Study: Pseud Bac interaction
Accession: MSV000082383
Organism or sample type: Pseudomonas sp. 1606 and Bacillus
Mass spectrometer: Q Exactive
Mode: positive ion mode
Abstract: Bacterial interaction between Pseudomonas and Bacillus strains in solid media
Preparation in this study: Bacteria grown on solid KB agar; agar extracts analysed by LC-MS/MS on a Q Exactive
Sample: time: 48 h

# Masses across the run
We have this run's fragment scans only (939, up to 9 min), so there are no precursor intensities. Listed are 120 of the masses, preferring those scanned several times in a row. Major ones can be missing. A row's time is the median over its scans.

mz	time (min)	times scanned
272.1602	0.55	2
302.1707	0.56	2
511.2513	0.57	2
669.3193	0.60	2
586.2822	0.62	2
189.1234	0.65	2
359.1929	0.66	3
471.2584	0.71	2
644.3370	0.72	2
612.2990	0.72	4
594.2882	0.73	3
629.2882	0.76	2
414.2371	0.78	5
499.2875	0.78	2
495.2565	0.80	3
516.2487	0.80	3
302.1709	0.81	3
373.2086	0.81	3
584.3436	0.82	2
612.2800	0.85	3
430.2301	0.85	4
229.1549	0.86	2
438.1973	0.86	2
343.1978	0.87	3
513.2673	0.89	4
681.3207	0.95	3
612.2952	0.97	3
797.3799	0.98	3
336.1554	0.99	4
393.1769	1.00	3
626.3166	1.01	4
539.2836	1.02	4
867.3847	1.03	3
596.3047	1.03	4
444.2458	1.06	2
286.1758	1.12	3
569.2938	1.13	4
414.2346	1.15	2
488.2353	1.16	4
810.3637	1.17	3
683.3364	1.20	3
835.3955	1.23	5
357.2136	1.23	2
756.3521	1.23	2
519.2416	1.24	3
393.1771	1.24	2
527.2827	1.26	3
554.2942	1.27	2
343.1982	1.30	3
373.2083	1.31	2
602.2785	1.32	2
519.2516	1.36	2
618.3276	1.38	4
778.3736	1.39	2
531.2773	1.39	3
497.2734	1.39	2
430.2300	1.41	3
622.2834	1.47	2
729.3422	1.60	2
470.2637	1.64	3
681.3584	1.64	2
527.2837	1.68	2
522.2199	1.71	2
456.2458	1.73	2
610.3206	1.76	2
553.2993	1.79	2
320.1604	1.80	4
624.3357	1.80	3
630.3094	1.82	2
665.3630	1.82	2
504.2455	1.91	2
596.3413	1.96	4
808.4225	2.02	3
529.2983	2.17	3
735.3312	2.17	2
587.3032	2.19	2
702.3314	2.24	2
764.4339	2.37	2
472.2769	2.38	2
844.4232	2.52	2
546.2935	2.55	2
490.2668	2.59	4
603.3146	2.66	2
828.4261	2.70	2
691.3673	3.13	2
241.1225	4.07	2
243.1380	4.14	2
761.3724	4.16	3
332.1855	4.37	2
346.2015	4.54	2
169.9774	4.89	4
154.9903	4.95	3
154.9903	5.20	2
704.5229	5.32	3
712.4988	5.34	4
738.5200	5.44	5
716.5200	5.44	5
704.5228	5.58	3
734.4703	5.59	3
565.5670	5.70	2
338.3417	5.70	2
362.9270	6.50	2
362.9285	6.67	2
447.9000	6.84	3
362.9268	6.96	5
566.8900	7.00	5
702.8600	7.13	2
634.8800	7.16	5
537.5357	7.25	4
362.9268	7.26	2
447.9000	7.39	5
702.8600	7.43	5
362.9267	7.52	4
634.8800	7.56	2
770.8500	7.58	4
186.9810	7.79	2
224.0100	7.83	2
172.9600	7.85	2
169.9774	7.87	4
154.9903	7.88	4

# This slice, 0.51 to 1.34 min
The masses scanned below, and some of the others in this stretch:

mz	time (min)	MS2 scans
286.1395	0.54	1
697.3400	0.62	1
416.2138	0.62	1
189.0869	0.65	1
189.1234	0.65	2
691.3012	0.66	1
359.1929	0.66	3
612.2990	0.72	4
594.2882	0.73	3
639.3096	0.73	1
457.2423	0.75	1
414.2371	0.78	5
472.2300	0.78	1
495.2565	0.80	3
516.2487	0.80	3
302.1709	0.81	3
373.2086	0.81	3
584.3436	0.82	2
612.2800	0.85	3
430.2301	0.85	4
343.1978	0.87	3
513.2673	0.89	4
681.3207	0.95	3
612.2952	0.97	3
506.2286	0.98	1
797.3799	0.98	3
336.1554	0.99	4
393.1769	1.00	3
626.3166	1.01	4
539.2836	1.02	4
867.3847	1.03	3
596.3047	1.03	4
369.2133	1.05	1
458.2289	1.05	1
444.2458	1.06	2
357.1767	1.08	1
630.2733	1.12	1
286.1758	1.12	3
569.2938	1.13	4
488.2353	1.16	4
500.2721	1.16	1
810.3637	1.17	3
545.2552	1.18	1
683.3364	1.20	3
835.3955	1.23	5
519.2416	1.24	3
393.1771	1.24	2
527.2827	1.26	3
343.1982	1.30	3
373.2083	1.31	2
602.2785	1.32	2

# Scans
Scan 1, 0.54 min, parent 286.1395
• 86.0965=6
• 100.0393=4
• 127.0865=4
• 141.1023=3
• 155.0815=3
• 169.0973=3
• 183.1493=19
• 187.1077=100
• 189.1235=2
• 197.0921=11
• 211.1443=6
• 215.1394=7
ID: Composition C12H20N3O5+; not identified further. May be an in-source fragment. Estimated probability 0.97.
Peak formulas, by exact mass:
- 86.0965: C5H12N+
- 127.0865: C6H11N2O+
- 183.1493: C10H19N2O+
- 187.1077: C8H15N2O3+ (C4H5NO2 lost)
- 197.0921: C9H13N2O3+ (C3H7NO2 lost)
- 211.1443: C11H19N2O2+ (CHNO3 lost)
- 215.1394: C10H19N2O3+ (C2HNO2 lost)

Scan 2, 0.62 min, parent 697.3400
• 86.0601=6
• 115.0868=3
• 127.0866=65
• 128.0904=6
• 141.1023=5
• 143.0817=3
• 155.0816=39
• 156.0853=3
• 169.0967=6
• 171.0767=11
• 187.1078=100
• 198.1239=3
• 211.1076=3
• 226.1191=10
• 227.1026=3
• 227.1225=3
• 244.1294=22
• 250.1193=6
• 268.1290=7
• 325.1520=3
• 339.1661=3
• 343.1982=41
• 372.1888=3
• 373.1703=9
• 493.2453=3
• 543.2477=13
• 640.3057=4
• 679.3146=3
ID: Low-mass fragments fit 171.0767 C7H11N2O3+, 155.0816 C7H11N2O2+, 127.0866 C6H11N2O+, 86.0601 C4H8NO+.

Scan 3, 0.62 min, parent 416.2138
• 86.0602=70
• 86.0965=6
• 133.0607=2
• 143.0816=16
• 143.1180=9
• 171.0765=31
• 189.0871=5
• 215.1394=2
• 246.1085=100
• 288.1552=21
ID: Likely formula C17H29N5O7 ([M+H]+, ion C17H30N5O7+). Estimated probability 1.00. Likely class: Carboxylic acids and derivatives.
Peak formulas, by exact mass:
- 86.0602: C4H8NO+
- 86.0965: C5H12N+
- 143.0816: C6H11N2O2+
- 143.1180: C7H15N2O+
- 171.0765: C7H11N2O3+
- 189.0871: C7H13N2O4+
- 246.1085: C9H16N3O5+
- 288.1552: C12H22N3O5+

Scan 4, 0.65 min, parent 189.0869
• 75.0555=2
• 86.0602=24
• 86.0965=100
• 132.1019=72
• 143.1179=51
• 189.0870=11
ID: Likely formula C7H12N2O4 ([M+H]+, ion C7H13N2O4+). Estimated probability 0.99. Likely class: Carboxylic acids and derivatives.
Ranked candidates for C7H12N2O4 [M+H]+:
- O=C(O)CNC(=O)C1CC(O)CN1 23%
- glycyl-hydroxyproline, NCC(=O)N1CC(O)CC1C(=O)O 3%
- none of these 74%
Peak formulas, by exact mass:
- 86.0602: C4H8NO+
- 86.0965: C5H12N+
- 189.0870: precursor

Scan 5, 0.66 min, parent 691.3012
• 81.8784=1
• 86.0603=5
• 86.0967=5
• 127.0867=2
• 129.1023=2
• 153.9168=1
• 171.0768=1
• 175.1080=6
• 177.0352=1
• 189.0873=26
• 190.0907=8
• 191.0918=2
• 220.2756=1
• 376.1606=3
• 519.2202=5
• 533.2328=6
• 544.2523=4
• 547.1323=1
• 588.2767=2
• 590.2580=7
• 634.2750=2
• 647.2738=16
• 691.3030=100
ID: Low-mass fragments fit 171.0768 C7H11N2O3+, 129.1023 C6H13N2O+, 127.0867 C6H11N2O+, 86.0967 C5H12N+, 86.0603 C4H8NO+.

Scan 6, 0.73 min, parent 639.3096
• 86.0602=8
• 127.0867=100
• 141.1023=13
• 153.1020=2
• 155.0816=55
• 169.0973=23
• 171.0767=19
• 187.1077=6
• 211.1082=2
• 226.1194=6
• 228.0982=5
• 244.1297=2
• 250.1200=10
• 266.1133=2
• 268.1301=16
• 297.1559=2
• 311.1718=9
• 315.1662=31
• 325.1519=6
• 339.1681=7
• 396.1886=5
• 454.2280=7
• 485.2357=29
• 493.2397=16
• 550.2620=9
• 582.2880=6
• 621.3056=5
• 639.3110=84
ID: Likely formula C27H42N8O10 ([M+H]+, ion C27H43N8O10+). Estimated probability 0.93. Likely class: Polypeptides.
Ranked candidates for C27H42N8O10 [M+H]+:
- CC(NC(=O)CNC(=O)C(C)NC(=O)C1CCCN1C(=O)CNC(=O)C1CC(O)CN1C(=O)C1CCCN1C(=O)CN)C(=O)O (in silico) 15%
- none of these 85%
Peak formulas, by exact mass:
- 86.0602: C4H8NO+
- 127.0867: C6H11N2O+
- 141.1023: C7H13N2O+
- 155.0816: C7H11N2O2+
- 169.0973: C8H13N2O2+
- 171.0767: C7H11N2O3+
- 187.1077: C8H15N2O3+
- 226.1194: C10H16N3O3+
- 228.0982: C9H14N3O4+
- 250.1200: C14H18O4+•
- 339.1681: C16H19N8O+
- 396.1886: C17H26N5O6+
- 485.2357: C20H33N6O8+
- 493.2397: C22H33N6O7+
- 550.2620: C24H36N7O8+ (C3H7NO2 lost)
- 582.2880: C25H40N7O9+ (C2H3NO lost)
- 639.3110: precursor

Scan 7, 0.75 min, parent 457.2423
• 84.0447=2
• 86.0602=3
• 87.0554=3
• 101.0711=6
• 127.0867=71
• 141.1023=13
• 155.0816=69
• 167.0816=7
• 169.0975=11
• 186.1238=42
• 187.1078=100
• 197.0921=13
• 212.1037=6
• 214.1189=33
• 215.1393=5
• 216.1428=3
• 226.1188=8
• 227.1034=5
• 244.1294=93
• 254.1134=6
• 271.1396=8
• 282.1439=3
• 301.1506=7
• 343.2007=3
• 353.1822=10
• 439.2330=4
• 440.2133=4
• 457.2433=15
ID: Likely formula C19H32N6O7 ([M+H]+, ion C19H33N6O7+). A better scan would help confirm this. Estimated probability 0.78.
Ranked candidates for C19H32N6O7 [M+H]+:
- CC(C)C(NC(=O)C1CCCN1C(=O)CNC(=O)C(N)CCC(N)=O)C(=O)NCC(=O)O (in silico) 12%
- none of these 88%
Peak formulas, by exact mass:
- 101.0711: C4H9N2O+
- 127.0867: C6H11N2O+
- 141.1023: C7H13N2O+
- 155.0816: C7H11N2O2+
- 167.0816: C8H11N2O2+
- 169.0975: C8H13N2O2+
- 186.1238: C8H16N3O2+
- 187.1078: C8H15N2O3+
- 197.0921: C9H13N2O3+
- 212.1037: C9H14N3O3+
- 214.1189: C9H16N3O3+
- 215.1393: C10H19N2O3+
- 226.1188: C10H16N3O3+
- 244.1294: C10H18N3O4+
- 254.1134: C11H16N3O4+
- 271.1396: C11H19N4O4+
- 301.1506: C12H21N4O5+
- 353.1822: C16H25N4O5+
- 440.2133: C19H30N5O7+ (NH3 lost)
- 457.2433: precursor

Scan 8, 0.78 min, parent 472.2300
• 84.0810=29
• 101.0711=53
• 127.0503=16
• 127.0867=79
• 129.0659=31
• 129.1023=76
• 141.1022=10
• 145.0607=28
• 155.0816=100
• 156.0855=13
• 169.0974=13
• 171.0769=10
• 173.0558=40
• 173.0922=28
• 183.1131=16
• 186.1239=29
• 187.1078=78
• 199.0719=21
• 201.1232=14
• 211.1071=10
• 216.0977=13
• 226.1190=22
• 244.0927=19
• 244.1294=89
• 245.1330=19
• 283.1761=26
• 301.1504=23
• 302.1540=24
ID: Low-mass fragments fit 173.0922 C7H13N2O3+, 173.0558 C6H9N2O4+, 171.0769 C7H11N2O3+, 169.0974 C8H13N2O2+, 155.0816 C7H11N2O2+, 145.0607 C5H9N2O3+, 141.1022 C7H13N2O+, 129.1023 C6H13N2O+, 129.0659 C5H9N2O2+, 127.0867 C6H11N2O+, 127.0503 C5H7N2O2+, 101.0711 C4H9N2O+, 84.0810 C5H10N+.

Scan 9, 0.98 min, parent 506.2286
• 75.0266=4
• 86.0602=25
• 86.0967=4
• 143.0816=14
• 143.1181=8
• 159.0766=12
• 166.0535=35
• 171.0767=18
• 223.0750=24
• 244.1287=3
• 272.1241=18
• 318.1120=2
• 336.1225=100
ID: Likely formula C20H35N5O8S ([M+H]+, ion C20H36N5O8S+). Estimated probability 0.99.
Peak formulas, by exact mass:
- 75.0266: C3H7S+
- 86.0602: C4H8NO+
- 86.0967: C5H12N+
- 143.0816: C6H11N2O2+
- 143.1181: C7H15N2O+
- 159.0766: C6H11N2O3+
- 166.0535: C5H12NO3S+
- 171.0767: C7H11N2O3+
- 272.1241: C11H18N3O5+
- 336.1225: C12H22N3O6S+

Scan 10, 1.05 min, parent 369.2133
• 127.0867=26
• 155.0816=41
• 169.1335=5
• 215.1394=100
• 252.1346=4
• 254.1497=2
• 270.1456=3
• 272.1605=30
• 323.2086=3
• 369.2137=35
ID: Likely formula C17H28N4O5 ([M+H]+, ion C17H29N4O5+). Estimated probability 1.00. Likely class: Polypeptides.
Ranked candidates for C17H28N4O5 [M+H]+:
- CC(C)C(NC(=O)C1CCCN1C(=O)CNC(=O)C1CCCN1)C(=O)O (in silico) 20%
- none of these 80%
Peak formulas, by exact mass:
- 127.0867: C6H11N2O+
- 155.0816: C7H11N2O2+
- 169.1335: C9H17N2O+
- 215.1394: C10H19N2O3+
- 272.1605: C12H22N3O4+ (C5H7NO lost)
- 369.2137: precursor

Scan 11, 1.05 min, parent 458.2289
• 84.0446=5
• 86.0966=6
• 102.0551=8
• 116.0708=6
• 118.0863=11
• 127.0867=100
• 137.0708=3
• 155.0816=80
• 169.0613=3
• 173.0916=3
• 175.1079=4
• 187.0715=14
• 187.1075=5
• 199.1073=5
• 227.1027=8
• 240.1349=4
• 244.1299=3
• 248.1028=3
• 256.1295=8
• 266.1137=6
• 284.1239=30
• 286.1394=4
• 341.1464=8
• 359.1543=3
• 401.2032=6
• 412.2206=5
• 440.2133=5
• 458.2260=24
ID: Ion C24H32N3O6+; neutral C24H31N3O6, RDBE 11; structure open.
Peak formulas, by exact mass:
- 84.0446: C4H6NO+
- 86.0966: C5H12N+
- 102.0551: C4H8NO2+
- 116.0708: C5H10NO2+
- 118.0863: C5H12NO2+
- 127.0867: C6H11N2O+
- 155.0816: C7H11N2O2+
- 187.0715: C7H11N2O4+
- 187.1075: C8H15N2O3+
- 199.1073: C9H15N2O3+
- 227.1027: C10H15N2O4+
- 240.1349: C11H18N3O3+
- 256.1295: C11H18N3O4+
- 266.1137: C12H16N3O4+
- 284.1239: C12H18N3O5+
- 286.1394: C12H20N3O5+
- 458.2260: precursor

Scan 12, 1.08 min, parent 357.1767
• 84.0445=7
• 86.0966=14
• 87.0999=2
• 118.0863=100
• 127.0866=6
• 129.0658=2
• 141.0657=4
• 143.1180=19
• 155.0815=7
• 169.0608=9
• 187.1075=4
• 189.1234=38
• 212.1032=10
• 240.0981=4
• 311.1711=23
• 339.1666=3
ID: Composition C15H25N4O6+; not identified further. Estimated probability 0.94.
Peak formulas, by exact mass:
- 84.0445: C4H6NO+
- 86.0966: C5H12N+
- 118.0863: C5H12NO2+
- 127.0866: C6H11N2O+
- 143.1180: C7H15N2O+
- 155.0815: C7H11N2O2+
- 169.0608: C7H9N2O3+
- 189.1234: C8H17N2O3+
- 212.1032: C9H14N3O3+
- 240.0981: C10H14N3O4+
- 311.1711: C14H23N4O4+ (CH2O2 lost)

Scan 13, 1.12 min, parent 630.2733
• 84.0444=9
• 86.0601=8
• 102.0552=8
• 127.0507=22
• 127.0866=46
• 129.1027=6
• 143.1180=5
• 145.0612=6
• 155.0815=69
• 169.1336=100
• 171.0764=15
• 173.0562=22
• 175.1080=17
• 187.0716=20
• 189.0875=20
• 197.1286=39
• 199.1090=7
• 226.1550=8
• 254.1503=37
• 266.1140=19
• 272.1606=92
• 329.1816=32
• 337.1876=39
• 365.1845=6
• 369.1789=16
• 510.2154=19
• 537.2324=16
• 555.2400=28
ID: Likely formula C25H39N7O12 ([M+H]+, ion C25H40N7O12+). Estimated probability 0.92. Likely class: Polypeptides.
Peak formulas, by exact mass:
- 84.0444: C4H6NO+
- 86.0601: C4H8NO+
- 102.0552: C4H8NO2+
- 127.0507: C5H7N2O2+
- 127.0866: C6H11N2O+
- 129.1027: C6H13N2O+
- 143.1180: C7H15N2O+
- 145.0612: C5H9N2O3+
- 155.0815: C7H11N2O2+
- 169.1336: C9H17N2O+
- 171.0764: C7H11N2O3+
- 175.1080: C7H15N2O3+
- 187.0716: C7H11N2O4+
- 197.1286: C10H17N2O2+
- 226.1550: C11H20N3O2+
- 254.1503: C12H20N3O3+
- 272.1606: C12H22N3O4+
- 337.1876: C16H25N4O4+
- 510.2154: C17H32N7O11+
- 537.2324: C23H33N6O9+ (C2H7NO3 lost)
- 555.2400: C23H35N6O10+ (C2H5NO2 lost)

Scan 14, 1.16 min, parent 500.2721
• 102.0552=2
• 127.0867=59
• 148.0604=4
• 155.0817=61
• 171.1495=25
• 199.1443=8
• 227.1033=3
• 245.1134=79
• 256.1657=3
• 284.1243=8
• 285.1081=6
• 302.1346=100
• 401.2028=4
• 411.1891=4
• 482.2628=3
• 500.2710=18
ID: Likely formula C22H37N5O8 ([M+H]+, ion C22H38N5O8+). Estimated probability 0.99. Likely class: Polypeptides.
Ranked candidates for C22H37N5O8 [M+H]+:
- CC(C)C(N)C(=O)NC(C(=O)NCC(=O)N1CCCC1C(=O)NC(CCC(=O)O)C(=O)O)C(C)C (in silico) 17%
- none of these 83%
Peak formulas, by exact mass:
- 127.0867: C6H11N2O+
- 148.0604: C5H10NO4+
- 155.0817: C7H11N2O2+
- 171.1495: C9H19N2O+
- 199.1443: C10H19N2O2+
- 245.1134: C10H17N2O5+
- 284.1243: C12H18N3O5+
- 285.1081: C12H17N2O6+
- 302.1346: C12H20N3O6+
- 401.2028: C17H29N4O7+ (C5H9NO lost)
- 500.2710: precursor

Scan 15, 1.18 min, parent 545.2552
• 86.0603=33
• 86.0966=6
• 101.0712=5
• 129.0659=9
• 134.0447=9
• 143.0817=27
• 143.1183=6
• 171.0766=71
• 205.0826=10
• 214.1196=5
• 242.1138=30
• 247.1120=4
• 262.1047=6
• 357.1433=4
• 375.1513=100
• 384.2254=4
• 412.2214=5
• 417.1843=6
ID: Likely formula C22H36N6O10 ([M+H]+, ion C22H37N6O10+). Estimated probability 0.99. Likely class: Carboxylic acids and derivatives.
Peak formulas, by exact mass:
- 86.0603: C4H8NO+
- 86.0966: C5H12N+
- 101.0712: C4H9N2O+
- 129.0659: C5H9N2O2+
- 134.0447: C4H8NO4+
- 143.0817: C6H11N2O2+
- 143.1183: C7H15N2O+
- 171.0766: C7H11N2O3+
- 214.1196: C9H16N3O3+
- 242.1138: C10H16N3O4+
- 247.1120: C18H15O+
- 357.1433: C19H21N2O5+
- 375.1513: C14H23N4O8+
- 384.2254: C17H30N5O5+

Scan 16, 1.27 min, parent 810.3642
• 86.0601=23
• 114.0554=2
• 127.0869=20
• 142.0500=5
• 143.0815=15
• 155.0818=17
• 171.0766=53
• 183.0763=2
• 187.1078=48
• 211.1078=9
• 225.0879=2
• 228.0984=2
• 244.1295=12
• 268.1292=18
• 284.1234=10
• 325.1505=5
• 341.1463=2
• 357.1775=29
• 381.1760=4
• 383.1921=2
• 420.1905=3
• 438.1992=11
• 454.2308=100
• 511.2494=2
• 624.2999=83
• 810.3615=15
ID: Likely formula C34H51N9O14 ([M+H]+, ion C34H52N9O14+). Estimated probability 0.76.
Ranked candidates for C34H51N9O14 [M+H]+:
- CC(NC(=O)C1CCCN1C(=O)CNC(=O)C1CC(O)CN1C(=O)C1CCCN1C(=O)CNC(=O)C1CC(O)CN1C(=O)C(CCC(=O)O)NC(=O)CN)C(=O)O (in silico) 14%
- none of these 86%
Peak formulas, by exact mass:
- 86.0601: C4H8NO+
- 127.0869: C6H11N2O+
- 142.0500: C6H8NO3+
- 143.0815: C6H11N2O2+
- 155.0818: C7H11N2O2+
- 171.0766: C7H11N2O3+
- 187.1078: C8H15N2O3+
- 211.1078: C10H15N2O3+
- 244.1295: C10H18N3O4+
- 268.1292: C12H18N3O4+
- 284.1234: C12H18N3O5+
- 810.3615: precursor

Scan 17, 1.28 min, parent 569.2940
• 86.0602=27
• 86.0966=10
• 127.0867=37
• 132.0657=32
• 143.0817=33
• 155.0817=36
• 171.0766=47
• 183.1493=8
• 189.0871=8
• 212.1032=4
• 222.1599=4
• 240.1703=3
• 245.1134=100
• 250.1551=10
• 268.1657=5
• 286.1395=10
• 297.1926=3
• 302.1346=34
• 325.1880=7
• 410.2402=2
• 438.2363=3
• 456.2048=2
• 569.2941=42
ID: Best ion formula, uncertain: C25H41N6O9+. Estimated probability 0.65.
Ranked candidates for C25H40N6O9 [M+H]+:
- CC(C)CC(NC(=O)C1CCCN1C(=O)CN)C(=O)NCC(=O)N1CC(O)CC1C(=O)N1CC(O)CC1C(=O)O (in silico) 14%
- none of these 86%
Peak formulas, by exact mass:
- 86.0602: C4H8NO+
- 86.0966: C5H12N+
- 127.0867: C6H11N2O+
- 132.0657: C5H10NO3+
- 143.0817: C6H11N2O2+
- 155.0817: C7H11N2O2+
- 171.0766: C7H11N2O3+
- 183.1493: C10H19N2O+
- 189.0871: C7H13N2O4+
- 245.1134: C10H17N2O5+
- 250.1551: C13H20N3O2+
- 268.1657: C13H22N3O3+
- 286.1395: C12H20N3O5+
- 302.1346: C12H20N3O6+
- 325.1880: C15H25N4O4+
- 569.2941: precursor

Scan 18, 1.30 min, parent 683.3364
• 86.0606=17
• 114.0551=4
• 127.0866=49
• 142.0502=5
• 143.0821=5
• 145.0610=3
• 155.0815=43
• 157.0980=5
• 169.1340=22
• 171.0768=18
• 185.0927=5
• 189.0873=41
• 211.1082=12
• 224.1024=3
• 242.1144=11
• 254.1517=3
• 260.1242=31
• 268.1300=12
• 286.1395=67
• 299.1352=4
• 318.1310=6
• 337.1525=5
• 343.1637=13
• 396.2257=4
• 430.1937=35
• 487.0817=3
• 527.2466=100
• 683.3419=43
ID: Likely formula C29H46N8O11 ([M+H]+, ion C29H47N8O11+). Estimated probability 0.85.
Peak formulas, by exact mass:
- 86.0606: C4H8NO+
- 114.0551: C5H8NO2+
- 127.0866: C6H11N2O+
- 142.0502: C6H8NO3+
- 143.0821: C6H11N2O2+
- 155.0815: C7H11N2O2+
- 157.0980: C7H13N2O2+
- 169.1340: C9H17N2O+
- 171.0768: C7H11N2O3+
- 185.0927: C8H13N2O3+
- 189.0873: C7H13N2O4+
- 211.1082: C10H15N2O3+
- 260.1242: C10H18N3O5+
- 286.1395: C12H20N3O5+
- 337.1525: C16H17N8O+
- 343.1637: C15H19N8O2+
- 430.1937: C17H28N5O8+
- 527.2466: C22H35N6O9+
- 683.3419: precursor

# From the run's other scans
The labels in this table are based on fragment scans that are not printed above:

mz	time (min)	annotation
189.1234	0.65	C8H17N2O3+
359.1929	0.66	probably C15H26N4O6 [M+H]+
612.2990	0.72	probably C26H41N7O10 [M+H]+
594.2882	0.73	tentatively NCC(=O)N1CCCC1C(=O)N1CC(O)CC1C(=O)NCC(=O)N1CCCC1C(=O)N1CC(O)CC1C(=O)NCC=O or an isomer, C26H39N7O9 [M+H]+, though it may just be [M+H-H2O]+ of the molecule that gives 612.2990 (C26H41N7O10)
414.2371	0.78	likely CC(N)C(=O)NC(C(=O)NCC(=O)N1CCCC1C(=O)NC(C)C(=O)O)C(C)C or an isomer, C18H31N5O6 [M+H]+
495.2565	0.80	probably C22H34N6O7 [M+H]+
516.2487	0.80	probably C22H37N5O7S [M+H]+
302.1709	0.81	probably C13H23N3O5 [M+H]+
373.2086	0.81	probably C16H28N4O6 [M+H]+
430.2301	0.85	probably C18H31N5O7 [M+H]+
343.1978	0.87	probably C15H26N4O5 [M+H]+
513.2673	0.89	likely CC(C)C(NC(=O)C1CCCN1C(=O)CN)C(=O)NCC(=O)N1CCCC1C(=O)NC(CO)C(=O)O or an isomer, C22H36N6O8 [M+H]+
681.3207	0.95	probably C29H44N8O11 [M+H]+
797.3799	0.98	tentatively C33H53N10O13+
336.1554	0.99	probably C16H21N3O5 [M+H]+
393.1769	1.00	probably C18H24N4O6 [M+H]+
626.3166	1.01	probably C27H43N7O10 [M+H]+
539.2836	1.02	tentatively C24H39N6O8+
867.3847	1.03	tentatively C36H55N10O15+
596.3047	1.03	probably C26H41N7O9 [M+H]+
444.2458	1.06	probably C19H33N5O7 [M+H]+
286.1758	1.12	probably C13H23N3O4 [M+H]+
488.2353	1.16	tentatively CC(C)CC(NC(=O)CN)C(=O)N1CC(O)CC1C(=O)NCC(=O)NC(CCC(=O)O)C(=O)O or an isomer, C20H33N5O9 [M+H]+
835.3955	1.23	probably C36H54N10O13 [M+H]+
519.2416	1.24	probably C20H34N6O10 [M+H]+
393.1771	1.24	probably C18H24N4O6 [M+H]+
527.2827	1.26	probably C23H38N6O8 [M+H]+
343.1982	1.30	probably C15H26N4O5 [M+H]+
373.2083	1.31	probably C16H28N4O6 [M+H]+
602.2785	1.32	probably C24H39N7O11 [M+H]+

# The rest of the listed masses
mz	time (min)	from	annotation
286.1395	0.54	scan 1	C12H20N3O5+
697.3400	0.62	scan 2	unassigned
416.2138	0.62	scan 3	probably C17H29N5O7 [M+H]+
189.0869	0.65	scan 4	probably C7H12N2O4 [M+H]+
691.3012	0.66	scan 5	unassigned
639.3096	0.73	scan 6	probably C27H42N8O10 [M+H]+
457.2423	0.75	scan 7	probably C19H32N6O7 [M+H]+
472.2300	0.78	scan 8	unassigned
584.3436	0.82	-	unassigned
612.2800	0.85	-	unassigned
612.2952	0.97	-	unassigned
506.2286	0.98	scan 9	probably C20H35N5O8S [M+H]+
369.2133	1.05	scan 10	probably C17H28N4O5 [M+H]+
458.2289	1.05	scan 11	C24H32N3O6+
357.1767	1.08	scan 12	C15H25N4O6+
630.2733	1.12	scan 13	probably C25H39N7O12 [M+H]+
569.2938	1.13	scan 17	tentatively C25H41N6O9+
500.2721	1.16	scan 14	probably C22H37N5O8 [M+H]+
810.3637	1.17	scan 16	probably C34H51N9O14 [M+H]+
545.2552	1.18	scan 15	probably C22H36N6O10 [M+H]+
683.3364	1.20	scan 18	probably C29H46N8O11 [M+H]+